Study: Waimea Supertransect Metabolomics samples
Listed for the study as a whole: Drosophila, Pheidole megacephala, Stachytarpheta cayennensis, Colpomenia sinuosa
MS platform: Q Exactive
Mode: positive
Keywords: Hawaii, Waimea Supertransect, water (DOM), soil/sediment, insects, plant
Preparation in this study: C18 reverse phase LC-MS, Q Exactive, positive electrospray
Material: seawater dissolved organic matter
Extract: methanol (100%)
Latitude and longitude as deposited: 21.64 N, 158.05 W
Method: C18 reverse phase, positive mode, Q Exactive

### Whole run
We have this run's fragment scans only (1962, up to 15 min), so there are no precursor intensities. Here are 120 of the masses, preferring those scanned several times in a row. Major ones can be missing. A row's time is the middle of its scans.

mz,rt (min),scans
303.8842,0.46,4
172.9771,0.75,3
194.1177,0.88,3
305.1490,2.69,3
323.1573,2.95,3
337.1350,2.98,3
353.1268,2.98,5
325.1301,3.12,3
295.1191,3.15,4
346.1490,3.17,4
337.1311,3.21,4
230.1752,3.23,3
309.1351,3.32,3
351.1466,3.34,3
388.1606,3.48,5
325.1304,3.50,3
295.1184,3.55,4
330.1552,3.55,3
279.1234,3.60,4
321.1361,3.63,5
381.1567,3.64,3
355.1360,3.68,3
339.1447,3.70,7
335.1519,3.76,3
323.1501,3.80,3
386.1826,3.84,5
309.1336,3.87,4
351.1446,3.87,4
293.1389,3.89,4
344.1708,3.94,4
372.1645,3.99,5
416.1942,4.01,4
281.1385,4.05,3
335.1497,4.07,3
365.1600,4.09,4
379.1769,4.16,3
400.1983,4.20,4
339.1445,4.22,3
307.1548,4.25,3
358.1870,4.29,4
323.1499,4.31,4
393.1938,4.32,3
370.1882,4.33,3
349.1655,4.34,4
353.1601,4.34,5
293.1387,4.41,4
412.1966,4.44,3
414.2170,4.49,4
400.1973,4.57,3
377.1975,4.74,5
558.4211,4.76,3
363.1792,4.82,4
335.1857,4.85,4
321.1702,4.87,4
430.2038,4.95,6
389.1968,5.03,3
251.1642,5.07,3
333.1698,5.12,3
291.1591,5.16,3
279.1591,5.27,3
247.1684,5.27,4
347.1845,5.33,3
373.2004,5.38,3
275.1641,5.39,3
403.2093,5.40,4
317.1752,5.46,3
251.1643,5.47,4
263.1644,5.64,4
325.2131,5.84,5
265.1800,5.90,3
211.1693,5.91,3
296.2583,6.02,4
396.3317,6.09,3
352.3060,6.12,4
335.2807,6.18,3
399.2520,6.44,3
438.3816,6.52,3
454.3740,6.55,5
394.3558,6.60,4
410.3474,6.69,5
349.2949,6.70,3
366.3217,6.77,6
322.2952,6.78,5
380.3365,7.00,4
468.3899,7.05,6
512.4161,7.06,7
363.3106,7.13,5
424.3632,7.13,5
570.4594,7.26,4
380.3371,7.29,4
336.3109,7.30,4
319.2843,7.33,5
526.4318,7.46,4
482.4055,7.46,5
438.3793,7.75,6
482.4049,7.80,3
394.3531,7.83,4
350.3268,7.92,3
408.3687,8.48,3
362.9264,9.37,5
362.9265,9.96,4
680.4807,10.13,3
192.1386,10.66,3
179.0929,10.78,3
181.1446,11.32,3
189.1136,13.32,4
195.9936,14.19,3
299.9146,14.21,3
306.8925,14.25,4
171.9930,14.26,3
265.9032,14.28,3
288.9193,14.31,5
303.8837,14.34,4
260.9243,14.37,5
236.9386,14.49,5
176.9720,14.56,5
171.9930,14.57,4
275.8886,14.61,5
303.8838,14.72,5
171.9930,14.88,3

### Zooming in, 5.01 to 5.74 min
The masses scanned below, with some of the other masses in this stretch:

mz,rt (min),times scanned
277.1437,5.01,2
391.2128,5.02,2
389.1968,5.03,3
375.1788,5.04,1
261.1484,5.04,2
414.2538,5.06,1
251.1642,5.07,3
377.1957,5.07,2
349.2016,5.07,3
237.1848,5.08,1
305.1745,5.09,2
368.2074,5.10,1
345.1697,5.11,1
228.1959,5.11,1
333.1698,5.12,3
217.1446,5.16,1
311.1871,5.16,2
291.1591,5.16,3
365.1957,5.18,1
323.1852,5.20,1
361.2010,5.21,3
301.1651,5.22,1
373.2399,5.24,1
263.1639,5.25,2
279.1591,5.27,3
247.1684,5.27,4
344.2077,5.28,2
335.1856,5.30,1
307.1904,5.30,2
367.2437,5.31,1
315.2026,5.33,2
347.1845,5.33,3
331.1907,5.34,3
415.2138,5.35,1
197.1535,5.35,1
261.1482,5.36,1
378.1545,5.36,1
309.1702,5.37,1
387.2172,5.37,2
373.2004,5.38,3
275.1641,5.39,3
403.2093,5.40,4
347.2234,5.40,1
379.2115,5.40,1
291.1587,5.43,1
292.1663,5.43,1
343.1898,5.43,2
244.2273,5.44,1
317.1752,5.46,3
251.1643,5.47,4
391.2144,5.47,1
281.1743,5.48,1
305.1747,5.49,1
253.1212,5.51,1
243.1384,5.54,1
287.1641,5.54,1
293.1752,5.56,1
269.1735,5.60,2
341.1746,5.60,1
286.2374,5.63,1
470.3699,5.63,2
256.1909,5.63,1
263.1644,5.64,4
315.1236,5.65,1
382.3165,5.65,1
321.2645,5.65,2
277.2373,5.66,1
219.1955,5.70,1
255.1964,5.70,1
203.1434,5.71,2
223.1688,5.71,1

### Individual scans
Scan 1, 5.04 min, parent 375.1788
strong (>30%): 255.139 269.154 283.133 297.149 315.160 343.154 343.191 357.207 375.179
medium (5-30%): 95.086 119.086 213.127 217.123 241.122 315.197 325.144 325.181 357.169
C19H28NaO6+; most likely C19H28O6 as [M+Na]+. No structure assigned. Confidence 0.87.
Annotated peaks: 95.086: C7H11+; 119.086: C9H11+; 213.127: C15H17O+; 217.123: C14H17O2+; 255.139: C17H19O2+; 269.154: C18H21O2+; 283.133: C18H19O3+; 297.149: C19H21O3+; 315.160: C19H23O4+; 343.154: C18H24NaO5+ (loss of CH4O); 357.169: C19H26NaO5+ (loss of H2O); 375.179: C19H28NaO6+ (precursor)

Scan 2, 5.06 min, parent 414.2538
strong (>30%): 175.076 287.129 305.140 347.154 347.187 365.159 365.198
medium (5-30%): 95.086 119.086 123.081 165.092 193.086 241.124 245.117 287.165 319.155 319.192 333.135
By mass alone: 123.081 C8H11O+, 119.086 C9H11+, 95.086 C7H11+. No confident formula. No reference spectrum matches.

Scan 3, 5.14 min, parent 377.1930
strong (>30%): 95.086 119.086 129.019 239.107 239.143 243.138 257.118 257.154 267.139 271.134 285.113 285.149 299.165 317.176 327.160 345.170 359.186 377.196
Tentative composition C19H30NaO6+. Another ion of the same compound would help confirm this. Confidence 0.61.
Annotated peaks: 95.086: C7H11+; 119.086: C9H11+; 129.019: C5H5O4+; 239.107: C16H15O2+; 239.143: C17H19O+; 243.138: C16H19O2+; 257.118: C16H17O3+; 257.154: C17H21O2+; 267.139: C18H19O2+; 271.134: C17H19O3+; 285.149: C18H21O3+; 299.165: C19H23O3+; 317.176: C19H25O4+; 345.170: C18H26NaO5+ (loss of CH4O); 377.196: C19H30NaO6+ (precursor)

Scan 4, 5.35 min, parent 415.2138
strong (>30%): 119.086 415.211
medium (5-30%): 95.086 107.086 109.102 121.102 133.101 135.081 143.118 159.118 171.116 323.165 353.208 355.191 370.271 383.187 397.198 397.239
By mass alone: 159.118 C12H15+, 135.081 C9H11O+, 133.101 C10H13+, 121.102 C9H13+, 119.086 C9H11+, 109.102 C8H13+, 107.086 C8H11+, 95.086 C7H11+. Ranked ion formulas (unconfirmed): C25H27N4O2+ 0.09. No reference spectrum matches.

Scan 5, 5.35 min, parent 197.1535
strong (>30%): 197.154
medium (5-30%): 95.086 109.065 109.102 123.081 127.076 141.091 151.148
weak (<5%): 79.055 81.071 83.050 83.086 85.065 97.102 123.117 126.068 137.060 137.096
Ion formula C12H21O2+; adduct and structure open. Confidence 1.00.
Annotated peaks: 79.055: C6H7+; 81.071: C6H9+; 83.050: C5H7O+; 83.086: C6H11+; 85.065: C5H9O+; 95.086: C7H11+; 97.102: C7H13+; 109.065: C7H9O+ (loss of C5H12O); 109.102: C8H13+ (loss of C4H8O2); 123.081: C8H11O+ (loss of C4H10O); 123.117: C9H15+ (loss of C3H6O2); 127.076: C7H11O2+ (loss of C5H10); 137.096: C9H13O+ (loss of C3H8O); 141.091: C8H13O2+ (loss of C4H8); 151.148: C11H19+ (loss of CH2O2); 197.154: C12H21O2+ (precursor)

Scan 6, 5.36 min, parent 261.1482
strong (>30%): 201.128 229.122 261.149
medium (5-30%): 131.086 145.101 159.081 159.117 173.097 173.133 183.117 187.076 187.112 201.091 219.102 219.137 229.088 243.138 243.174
Ion formula C16H21O3+; adduct and structure open. Confidence 1.00.
Annotated peaks: 131.086: C10H11+; 145.101: C11H13+; 159.081: C11H11O+; 159.117: C12H15+; 173.097: C12H13O+ (loss of C4H8O2); 173.133: C13H17+ (loss of C3H4O3); 183.117: C14H15+ (loss of C2H6O3); 187.076: C12H11O2+ (loss of C4H10O); 187.112: C13H15O+ (loss of C3H6O2); 201.091: C13H13O2+ (loss of C3H8O); 201.128: C14H17O+ (loss of C2H4O2); 219.102: C13H15O3+ (loss of C3H6); 229.122: C15H17O2+ (loss of CH4O); 243.138: C16H19O2+ (loss of H2O); 261.149: C16H21O3+ (precursor)

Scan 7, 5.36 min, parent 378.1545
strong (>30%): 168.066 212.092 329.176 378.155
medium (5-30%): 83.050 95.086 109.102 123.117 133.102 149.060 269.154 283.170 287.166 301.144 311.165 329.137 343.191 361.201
By mass alone: 133.102 C10H13+, 123.117 C9H15+, 109.102 C8H13+, 95.086 C7H11+, 83.050 C5H7O+. No confident formula. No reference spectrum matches.

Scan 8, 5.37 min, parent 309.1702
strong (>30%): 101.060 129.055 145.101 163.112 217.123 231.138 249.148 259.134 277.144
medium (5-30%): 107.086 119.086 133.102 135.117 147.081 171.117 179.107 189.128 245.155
Ion formula C17H25O5+; adduct and structure open. Confidence 1.00.
Annotated peaks: 101.060: C5H9O2+; 107.086: C8H11+; 119.086: C9H11+; 129.055: C6H9O3+; 133.102: C10H13+; 135.117: C10H15+; 145.101: C11H13+; 147.081: C10H11O+; 163.112: C11H15O+; 171.117: C13H15+; 179.107: C11H15O2+; 189.128: C13H17O+; 217.123: C14H17O2+ (loss of C3H8O3); 231.138: C15H19O2+ (loss of C2H6O3); 245.155: C16H21O2+ (loss of CH2O2 + H2O); 259.134: C16H19O3+; 277.144: C16H21O4+ (loss of CH4O)

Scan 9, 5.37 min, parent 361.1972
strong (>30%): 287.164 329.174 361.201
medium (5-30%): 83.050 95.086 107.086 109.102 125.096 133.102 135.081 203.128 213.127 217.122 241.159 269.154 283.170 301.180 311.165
By mass alone: 135.081 C9H11O+, 133.102 C10H13+, 109.102 C8H13+, 107.086 C8H11+, 95.086 C7H11+, 83.050 C5H7O+. No confident formula. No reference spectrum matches.

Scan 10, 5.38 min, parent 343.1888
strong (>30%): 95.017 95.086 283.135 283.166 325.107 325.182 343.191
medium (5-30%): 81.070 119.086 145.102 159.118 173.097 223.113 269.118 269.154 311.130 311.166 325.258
Tentative composition C21H27O4+. A better scan would help confirm this. Confidence 0.78.
Annotated peaks: 81.070: C6H9+; 95.086: C7H11+; 119.086: C9H11+; 145.102: C11H13+; 159.118: C12H15+; 173.097: C12H13O+; 223.113: C16H15O+; 269.118: C17H17O3+ (loss of C4H10O); 269.154: C18H21O2+ (loss of C3H6O2); 311.166: C20H23O3+ (loss of CH4O); 325.182: C21H25O3+ (loss of H2O); 343.191: C21H27O4+ (precursor)

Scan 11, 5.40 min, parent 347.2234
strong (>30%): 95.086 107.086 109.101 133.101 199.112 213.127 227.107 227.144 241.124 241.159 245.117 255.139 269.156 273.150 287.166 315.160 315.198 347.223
Tentative composition C21H31O4+. Confidence 0.79.
Annotated peaks: 95.086: C7H11+; 107.086: C8H11+; 109.101: C8H13+; 133.101: C10H13+; 199.112: C14H15O+; 227.144: C16H19O+; 241.159: C17H21O+; 245.117: C15H17O3+; 269.156: C18H21O2+; 273.150: C17H21O3+ (loss of C4H10O); 287.166: C18H23O3+ (loss of C3H8O); 315.198: C20H27O3+ (loss of CH4O); 347.223: C21H31O4+ (precursor)

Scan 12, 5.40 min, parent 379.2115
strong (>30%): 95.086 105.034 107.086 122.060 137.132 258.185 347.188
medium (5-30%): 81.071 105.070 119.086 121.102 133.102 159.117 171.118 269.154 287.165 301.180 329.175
Tentative composition C21H31O6+. Confidence 0.67.
Annotated peaks: 81.071: C6H9+; 95.086: C7H11+; 105.034: C7H5O+; 105.070: C8H9+; 107.086: C8H11+; 119.086: C9H11+; 121.102: C9H13+; 133.102: C10H13+; 137.132: C10H17+; 159.117: C12H15+; 171.118: C13H15+; 269.154: C18H21O2+; 287.165: C18H23O3+ (loss of C3H8O3); 301.180: C19H25O3+ (loss of C2H6O3); 329.175: C20H25O4+; 347.188: C20H27O5+ (loss of CH4O)

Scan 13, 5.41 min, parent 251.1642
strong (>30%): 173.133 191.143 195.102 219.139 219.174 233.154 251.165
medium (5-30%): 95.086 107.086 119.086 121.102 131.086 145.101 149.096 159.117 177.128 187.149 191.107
C15H23O3+; most likely C15H22O3 as [M+H]+. No structure assigned. Confidence 0.76.
Annotated peaks: 95.086: C7H11+; 107.086: C8H11+; 119.086: C9H11+; 121.102: C9H13+; 131.086: C10H11+; 145.101: C11H13+; 149.096: C10H13O+; 159.117: C12H15+ (loss of C3H8O3); 173.133: C13H17+ (loss of C2H6O3); 177.128: C12H17O+ (loss of C3H6O2); 187.149: C14H19+ (loss of CH2O2 + H2O); 191.107: C12H15O2+ (loss of C3H8O); 191.143: C13H19O+ (loss of C2H4O2); 195.102: C11H15O3+ (loss of C4H8); 219.139: C14H19O2+ (loss of CH4O); 233.154: C15H21O2+ (loss of H2O); 251.165: C15H23O3+ (precursor)

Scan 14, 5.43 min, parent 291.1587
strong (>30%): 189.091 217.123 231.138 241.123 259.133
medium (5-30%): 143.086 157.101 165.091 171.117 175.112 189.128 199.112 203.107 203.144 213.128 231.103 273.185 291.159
Ion formula C17H23O4+; adduct and structure open. Confidence 1.00.
Annotated peaks: 143.086: C11H11+; 157.101: C12H13+; 165.091: C10H13O2+; 171.117: C13H15+; 175.112: C12H15O+; 189.091: C12H13O2+; 189.128: C13H17O+; 199.112: C14H15O+ (loss of C3H8O3); 203.107: C13H15O2+ (loss of C4H8O2); 203.144: C14H19O+ (loss of C3H4O3); 213.128: C15H17O+ (loss of C2H6O3); 217.123: C14H17O2+ (loss of C3H6O2); 231.103: C14H15O3+ (loss of C3H8O); 231.138: C15H19O2+ (loss of C2H4O2); 241.123: C16H17O2+; 259.133: C16H19O3+ (loss of CH4O); 291.159: C17H23O4+ (precursor)

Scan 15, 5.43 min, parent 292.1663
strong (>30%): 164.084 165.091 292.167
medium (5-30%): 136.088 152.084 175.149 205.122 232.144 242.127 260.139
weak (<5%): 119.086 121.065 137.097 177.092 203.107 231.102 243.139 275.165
C15H22N3O3+; most likely C15H21N3O3 as [M+H]+. No structure assigned. Confidence 0.71.
Annotated peaks: 164.084: C10H12O2+•; 165.091: C10H13O2+; 175.149: C13H19+; 203.107: C13H15O2+ (loss of C2H7N3O); 205.122: C13H17O2+ (loss of C2H5N3O); 231.102: C14H15O3+ (loss of CH7N3); 232.144: C13H18N3O+ (loss of C2H4O2); 260.139: C14H18N3O2+ (loss of CH4O); 292.167: C15H22N3O3+ (precursor)

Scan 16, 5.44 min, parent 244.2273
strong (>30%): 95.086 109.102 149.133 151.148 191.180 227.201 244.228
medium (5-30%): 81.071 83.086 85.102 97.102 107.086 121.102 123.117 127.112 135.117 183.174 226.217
Ion formula C14H30NO2+; adduct and structure open. Confidence 1.00.
Annotated peaks: 81.071: C6H9+; 83.086: C6H11+; 85.102: C6H13+; 95.086: C7H11+; 97.102: C7H13+; 107.086: C8H11+; 109.102: C8H13+; 121.102: C9H13+; 123.117: C9H15+; 127.112: C8H15O+; 149.133: C11H17+; 151.148: C11H19+; 183.174: C12H23O+ (loss of C2H7NO); 191.180: C14H23+ (loss of 2 H2O + NH3); 226.217: C14H28NO+ (loss of H2O); 227.201: C14H27O2+ (loss of NH3); 244.228: C14H30NO2+ (precursor)

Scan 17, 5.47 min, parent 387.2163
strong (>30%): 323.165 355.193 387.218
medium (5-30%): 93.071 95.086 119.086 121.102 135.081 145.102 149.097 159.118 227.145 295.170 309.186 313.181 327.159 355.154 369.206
Ion formula C23H31O5+; adduct and structure open. Confidence 0.99.
Annotated peaks: 93.071: C7H9+; 95.086: C7H11+; 119.086: C9H11+; 121.102: C9H13+; 135.081: C9H11O+; 145.102: C11H13+; 149.097: C10H13O+; 159.118: C12H15+; 227.145: C16H19O+; 295.170: C20H23O2+ (loss of C3H8O3); 309.186: C21H25O2+ (loss of C2H6O3); 313.181: C20H25O3+ (loss of C3H6O2); 323.165: C21H23O3+; 327.159: C20H23O4+ (loss of C3H8O); 355.193: C22H27O4+ (loss of CH4O); 369.206: C23H29O4+ (loss of H2O); 387.218: C23H31O5+ (precursor)

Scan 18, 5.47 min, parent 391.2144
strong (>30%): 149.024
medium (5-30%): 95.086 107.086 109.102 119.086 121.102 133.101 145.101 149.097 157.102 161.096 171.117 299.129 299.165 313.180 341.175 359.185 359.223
C22H31O6+; most likely C22H30O6 as [M+H]+. No structure assigned. Confidence 0.85.
Annotated peaks: 95.086: C7H11+; 107.086: C8H11+; 109.102: C8H13+; 119.086: C9H11+; 121.102: C9H13+; 133.101: C10H13+; 145.101: C11H13+; 149.024: C8H5O3+; 149.097: C10H13O+; 157.102: C12H13+; 161.096: C11H13O+; 171.117: C13H15+; 299.165: C19H23O3+ (loss of C3H8O3); 313.180: C20H25O3+ (loss of C2H6O3); 341.175: C21H25O4+; 359.185: C21H27O5+ (loss of CH4O)

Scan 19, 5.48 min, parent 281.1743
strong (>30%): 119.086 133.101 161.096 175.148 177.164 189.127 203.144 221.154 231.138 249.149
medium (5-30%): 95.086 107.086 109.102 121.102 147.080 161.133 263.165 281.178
Ion formula C16H25O4+; adduct and structure open. Confidence 1.00.
Annotated peaks: 95.086: C7H11+; 107.086: C8H11+; 109.102: C8H13+; 119.086: C9H11+; 121.102: C9H13+; 133.101: C10H13+; 147.080: C10H11O+; 161.096: C11H13O+; 161.133: C12H17+; 175.148: C13H19+; 177.164: C13H21+; 189.127: C13H17O+ (loss of C3H8O3); 203.144: C14H19O+ (loss of C2H6O3); 221.154: C14H21O2+ (loss of C2H4O2); 231.138: C15H19O2+; 249.149: C15H21O3+ (loss of CH4O); 263.165: C16H23O3+ (loss of H2O); 281.178: C16H25O4+ (precursor)

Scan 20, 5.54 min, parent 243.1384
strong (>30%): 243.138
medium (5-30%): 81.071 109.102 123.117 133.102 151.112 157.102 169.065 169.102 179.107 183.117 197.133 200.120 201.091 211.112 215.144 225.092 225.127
Tentative composition C16H19O2+. Confidence 0.89.
Annotated peaks: 81.071: C6H9+; 109.102: C8H13+; 123.117: C9H15+; 133.102: C10H13+; 151.112: C10H15O+ (loss of C6H4O); 157.102: C12H13+ (loss of C4H6O2); 169.065: C12H9O+ (loss of C4H10O); 169.102: C13H13+ (loss of C3H6O2); 179.107: C11H15O2+ (loss of C5H4); 183.117: C14H15+ (loss of C2H4O2); 197.133: C15H17+ (loss of CH2O2); 200.120: C14H16O+•; 201.091: C13H13O2+ (loss of C3H6); 211.112: C15H15O+ (loss of CH4O); 215.144: C15H19O+ (loss of CO); 225.127: C16H17O+ (loss of H2O); 243.138: C16H19O2+ (precursor)

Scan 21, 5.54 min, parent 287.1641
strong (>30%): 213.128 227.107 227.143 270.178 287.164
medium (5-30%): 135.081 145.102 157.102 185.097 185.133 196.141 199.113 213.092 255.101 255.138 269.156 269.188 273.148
Ion formula C18H23O3+; adduct and structure open. Confidence 0.98.
Annotated peaks: 135.081: C9H11O+; 145.102: C11H13+; 157.102: C12H13+; 185.097: C13H13O+; 185.133: C14H17+; 199.113: C14H15O+ (loss of C4H8O2); 213.092: C14H13O2+ (loss of C4H10O); 213.128: C15H17O+ (loss of C3H6O2); 227.107: C15H15O2+ (loss of C3H8O); 227.143: C16H19O+ (loss of C2H4O2); 269.156: C18H21O2+ (loss of H2O); 273.148: C17H21O3+ (loss of CH2); 287.164: C18H23O3+ (precursor)

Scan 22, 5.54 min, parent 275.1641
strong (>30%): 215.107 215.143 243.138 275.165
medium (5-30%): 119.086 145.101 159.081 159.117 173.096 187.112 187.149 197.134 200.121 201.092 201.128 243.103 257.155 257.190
Ion formula C17H23O3+; adduct and structure open. Confidence 0.99.
Annotated peaks: 119.086: C9H11+; 145.101: C11H13+; 159.081: C11H11O+; 159.117: C12H15+; 173.096: C12H13O+; 187.112: C13H15O+ (loss of C4H8O2); 187.149: C14H19+ (loss of C3H4O3); 197.134: C15H17+ (loss of C2H6O3); 200.121: C14H16O+•; 201.092: C13H13O2+ (loss of C4H10O); 201.128: C14H17O+ (loss of C3H6O2); 215.107: C14H15O2+ (loss of C3H8O); 215.143: C15H19O+ (loss of C2H4O2); 243.138: C16H19O2+ (loss of CH4O); 257.155: C17H21O2+ (loss of H2O); 275.165: C17H23O3+ (precursor)

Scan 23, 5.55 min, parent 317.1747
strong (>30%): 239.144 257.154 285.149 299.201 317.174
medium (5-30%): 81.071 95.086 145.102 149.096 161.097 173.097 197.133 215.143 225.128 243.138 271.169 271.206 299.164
Ion formula C19H25O4+; adduct and structure open. Confidence 1.00.
Annotated peaks: 81.071: C6H9+; 95.086: C7H11+; 145.102: C11H13+; 149.096: C10H13O+; 161.097: C11H13O+; 173.097: C12H13O+; 197.133: C15H17+; 215.143: C15H19O+; 225.128: C16H17O+ (loss of C3H8O3); 239.144: C17H19O+ (loss of C2H6O3); 243.138: C16H19O2+ (loss of C3H6O2); 257.154: C17H21O2+ (loss of C2H4O2); 271.169: C18H23O2+ (loss of CH2O2); 285.149: C18H21O3+ (loss of CH4O); 299.164: C19H23O3+ (loss of H2O); 317.174: C19H25O4+ (precursor)

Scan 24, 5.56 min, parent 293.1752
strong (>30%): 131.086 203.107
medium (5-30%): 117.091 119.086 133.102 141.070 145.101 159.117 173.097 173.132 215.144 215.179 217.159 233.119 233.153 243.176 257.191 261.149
Ion formula C17H25O4+; adduct and structure open. Confidence 1.00.
Annotated peaks: 117.091: C6H13O2+; 119.086: C9H11+; 131.086: C10H11+; 133.102: C10H13+; 141.070: C11H9+; 145.101: C11H13+; 159.117: C12H15+; 173.097: C12H13O+; 173.132: C13H17+; 203.107: C13H15O2+ (loss of C4H10O2); 215.144: C15H19O+ (loss of C2H6O3); 215.179: C16H23+ (loss of CH2O4); 217.159: C15H21O+ (loss of C2H4O3); 233.119: C14H17O3+ (loss of C3H8O); 261.149: C16H21O3+ (loss of CH4O)

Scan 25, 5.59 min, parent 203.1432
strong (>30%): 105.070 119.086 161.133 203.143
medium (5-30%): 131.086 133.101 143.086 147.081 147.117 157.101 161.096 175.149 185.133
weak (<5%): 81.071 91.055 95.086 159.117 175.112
Ion formula C14H19O+; adduct and structure open. Confidence 1.00.
Annotated peaks: 81.071: C6H9+; 91.055: C7H7+; 95.086: C7H11+; 105.070: C8H9+ (loss of C6H10O); 119.086: C9H11+ (loss of C5H8O); 131.086: C10H11+ (loss of C4H8O); 133.101: C10H13+ (loss of C4H6O); 143.086: C11H11+ (loss of C3H8O); 147.081: C10H11O+ (loss of C4H8); 147.117: C11H15+ (loss of C3H4O); 157.101: C12H13+ (loss of C2H6O); 159.117: C12H15+ (loss of C2H4O); 161.096: C11H13O+ (loss of C3H6); 161.133: C12H17+ (loss of C2H2O); 175.112: C12H15O+ (loss of C2H4); 175.149: C13H19+ (loss of CO); 185.133: C14H17+ (loss of H2O); 203.143: C14H19O+ (precursor)

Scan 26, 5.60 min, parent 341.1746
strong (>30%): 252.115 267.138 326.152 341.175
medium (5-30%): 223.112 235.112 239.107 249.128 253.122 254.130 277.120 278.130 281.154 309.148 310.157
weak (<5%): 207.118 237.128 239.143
Ion formula C21H25O4+; adduct and structure open. Confidence 0.99.
Annotated peaks: 207.118: C16H15+; 223.112: C16H15O+; 235.112: C17H15O+; 237.128: C17H17O+; 239.107: C16H15O2+; 249.128: C18H17O+ (loss of C3H8O3); 252.115: C17H16O2+•; 253.122: C17H17O2+ (loss of C4H8O2); 254.130: C17H18O2+•; 267.138: C18H19O2+ (loss of C3H6O2); 281.154: C19H21O2+ (loss of C2H4O2); 326.152: C20H22O4+•; 341.175: C21H25O4+ (precursor)

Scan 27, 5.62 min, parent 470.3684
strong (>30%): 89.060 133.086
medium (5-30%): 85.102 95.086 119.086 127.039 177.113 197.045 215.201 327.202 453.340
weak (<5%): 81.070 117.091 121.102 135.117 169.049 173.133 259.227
C23H52NO8+; most likely C23H48O8 as [M+NH4]+. No structure assigned. Confidence 0.95. Class: Organooxygen compounds.
Chance of each structure for C23H48O8 [M+NH4]+: CCCCCCCCCOCCOCCOCCOCCOCCOCCOCCO: 60%; not listed: 40%
Annotated peaks: 85.102: C6H13+; 89.060: C4H9O2+; 95.086: C7H11+; 117.091: C6H13O2+; 119.086: C9H11+; 121.102: C9H13+; 127.039: C6H7O3+; 133.086: C6H13O3+; 135.117: C10H15+; 169.049: C8H9O4+; 177.113: C8H17O4+; 215.201: C13H27O2+; 327.202: C14H31O8+

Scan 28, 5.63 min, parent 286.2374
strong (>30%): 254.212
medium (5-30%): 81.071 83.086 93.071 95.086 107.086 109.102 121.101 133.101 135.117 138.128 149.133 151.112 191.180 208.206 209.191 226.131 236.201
Ion formula C16H32NO3+; adduct and structure open. Confidence 1.00.
Annotated peaks: 81.071: C6H9+; 83.086: C6H11+; 93.071: C7H9+; 95.086: C7H11+; 107.086: C8H11+; 109.102: C8H13+; 121.101: C9H13+; 133.101: C10H13+; 135.117: C10H15+; 138.128: C9H16N+; 149.133: C11H17+; 151.112: C10H15O+; 191.180: C14H23+; 208.206: C14H26N+ (loss of C2H6O3); 209.191: C14H25O+ (loss of C2H7NO2); 236.201: C15H26NO+; 254.212: C15H28NO2+ (loss of CH4O)

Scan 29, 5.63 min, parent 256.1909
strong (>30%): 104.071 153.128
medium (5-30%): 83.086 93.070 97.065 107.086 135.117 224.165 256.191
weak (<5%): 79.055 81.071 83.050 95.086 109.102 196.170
C14H26NO3+; most likely C14H25NO3 as [M+H]+. No structure assigned. Confidence 0.92. Class: Carboxylic acids and derivatives.
Chance of each structure for C14H25NO3 [M+H]+: CCCCCCCC=CC(=O)NC(C)C(=O)OC (in silico): 15%; not listed: 85%
Annotated peaks: 79.055: C6H7+; 83.086: C6H11+; 93.070: C7H9+; 95.086: C7H11+; 97.065: C6H9O+; 104.071: C4H10NO2+; 107.086: C8H11+; 135.117: C10H15+; 153.128: C10H17O+; 224.165: C13H22NO2+ (loss of CH4O); 256.191: C14H26NO3+ (precursor)

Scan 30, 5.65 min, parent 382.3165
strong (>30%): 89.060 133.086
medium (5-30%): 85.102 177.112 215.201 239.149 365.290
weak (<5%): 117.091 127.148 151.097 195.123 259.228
C19H44NO6+; most likely C19H40O6 as [M+NH4]+. No structure assigned. Confidence 1.00. Class: Organooxygen compounds.
Annotated peaks: 85.102: C6H13+; 89.060: C4H9O2+; 133.086: C6H13O3+; 151.097: C6H15O4+; 177.112: C8H17O4+; 239.149: C10H23O6+; 365.290: C19H41O6+ (loss of NH3)

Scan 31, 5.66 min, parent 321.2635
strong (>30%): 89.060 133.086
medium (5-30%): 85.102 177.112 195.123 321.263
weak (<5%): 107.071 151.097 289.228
Ion formula C17H37O5+; adduct and structure open. Confidence 1.00. Class: Organooxygen compounds.
Annotated peaks: 85.102: C6H13+; 107.071: C4H11O3+; 151.097: C6H15O4+; 195.123: C8H19O5+; 321.263: C17H37O5+ (precursor)

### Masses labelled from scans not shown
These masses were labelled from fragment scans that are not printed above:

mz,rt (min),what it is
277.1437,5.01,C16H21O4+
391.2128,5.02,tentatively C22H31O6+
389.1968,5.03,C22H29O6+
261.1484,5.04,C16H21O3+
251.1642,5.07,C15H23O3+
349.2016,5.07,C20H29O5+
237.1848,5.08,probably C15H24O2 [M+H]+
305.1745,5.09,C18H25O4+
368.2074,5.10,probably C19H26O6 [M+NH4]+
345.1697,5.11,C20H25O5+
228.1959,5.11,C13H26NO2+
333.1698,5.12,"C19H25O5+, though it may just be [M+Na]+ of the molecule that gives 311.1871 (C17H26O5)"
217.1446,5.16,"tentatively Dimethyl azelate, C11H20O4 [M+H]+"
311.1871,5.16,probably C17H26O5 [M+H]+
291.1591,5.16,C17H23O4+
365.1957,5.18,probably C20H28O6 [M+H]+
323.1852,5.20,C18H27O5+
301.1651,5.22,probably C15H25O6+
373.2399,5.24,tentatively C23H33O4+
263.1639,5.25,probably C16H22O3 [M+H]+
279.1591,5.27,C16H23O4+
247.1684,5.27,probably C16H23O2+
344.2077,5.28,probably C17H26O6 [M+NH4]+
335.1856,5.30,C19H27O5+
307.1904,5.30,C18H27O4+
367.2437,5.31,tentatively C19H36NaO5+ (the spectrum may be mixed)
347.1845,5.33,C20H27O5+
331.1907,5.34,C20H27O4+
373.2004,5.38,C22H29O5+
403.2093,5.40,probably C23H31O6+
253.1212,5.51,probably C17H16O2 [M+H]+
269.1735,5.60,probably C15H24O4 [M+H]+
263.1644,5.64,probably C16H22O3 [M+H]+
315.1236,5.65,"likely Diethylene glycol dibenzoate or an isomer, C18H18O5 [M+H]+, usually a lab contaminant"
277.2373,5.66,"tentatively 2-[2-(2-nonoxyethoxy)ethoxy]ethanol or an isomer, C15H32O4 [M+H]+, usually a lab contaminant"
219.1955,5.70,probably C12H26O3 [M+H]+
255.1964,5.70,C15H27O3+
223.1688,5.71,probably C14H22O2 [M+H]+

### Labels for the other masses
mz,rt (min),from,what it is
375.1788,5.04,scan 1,probably C19H28O6 [M+Na]+
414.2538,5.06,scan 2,unlabelled
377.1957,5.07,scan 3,tentatively C19H30NaO6+
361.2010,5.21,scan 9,unlabelled
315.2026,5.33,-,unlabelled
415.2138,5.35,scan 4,unlabelled
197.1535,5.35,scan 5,C12H21O2+
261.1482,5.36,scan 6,C16H21O3+
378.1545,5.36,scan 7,unlabelled
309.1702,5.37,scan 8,C17H25O5+
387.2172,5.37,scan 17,C23H31O5+
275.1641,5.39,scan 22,C17H23O3+
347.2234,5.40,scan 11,tentatively C21H31O4+
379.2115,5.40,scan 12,tentatively C21H31O6+
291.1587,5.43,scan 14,C17H23O4+
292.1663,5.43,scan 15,probably C15H21N3O3 [M+H]+
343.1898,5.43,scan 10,tentatively C21H27O4+
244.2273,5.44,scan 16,C14H30NO2+
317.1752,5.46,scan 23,C19H25O4+
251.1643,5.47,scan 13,probably C15H22O3 [M+H]+
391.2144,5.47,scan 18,probably C22H30O6 [M+H]+
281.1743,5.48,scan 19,C16H25O4+
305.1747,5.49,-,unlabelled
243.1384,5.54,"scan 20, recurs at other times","tentatively C16H19O2+ (perhaps background, or a peak's tail)"
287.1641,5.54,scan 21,C18H23O3+
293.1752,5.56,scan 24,C17H25O4+
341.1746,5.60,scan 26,C21H25O4+
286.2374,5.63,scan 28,C16H32NO3+
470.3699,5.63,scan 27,"probably C23H48O8 [M+NH4]+, in a PEG-type series, so probably a contaminant"
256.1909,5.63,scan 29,probably C14H25NO3 [M+H]+
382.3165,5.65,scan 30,"probably C19H40O6 [M+NH4]+, in a PEG-type series, so probably a contaminant"
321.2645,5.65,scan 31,C17H37O5+
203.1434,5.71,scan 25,C14H19O+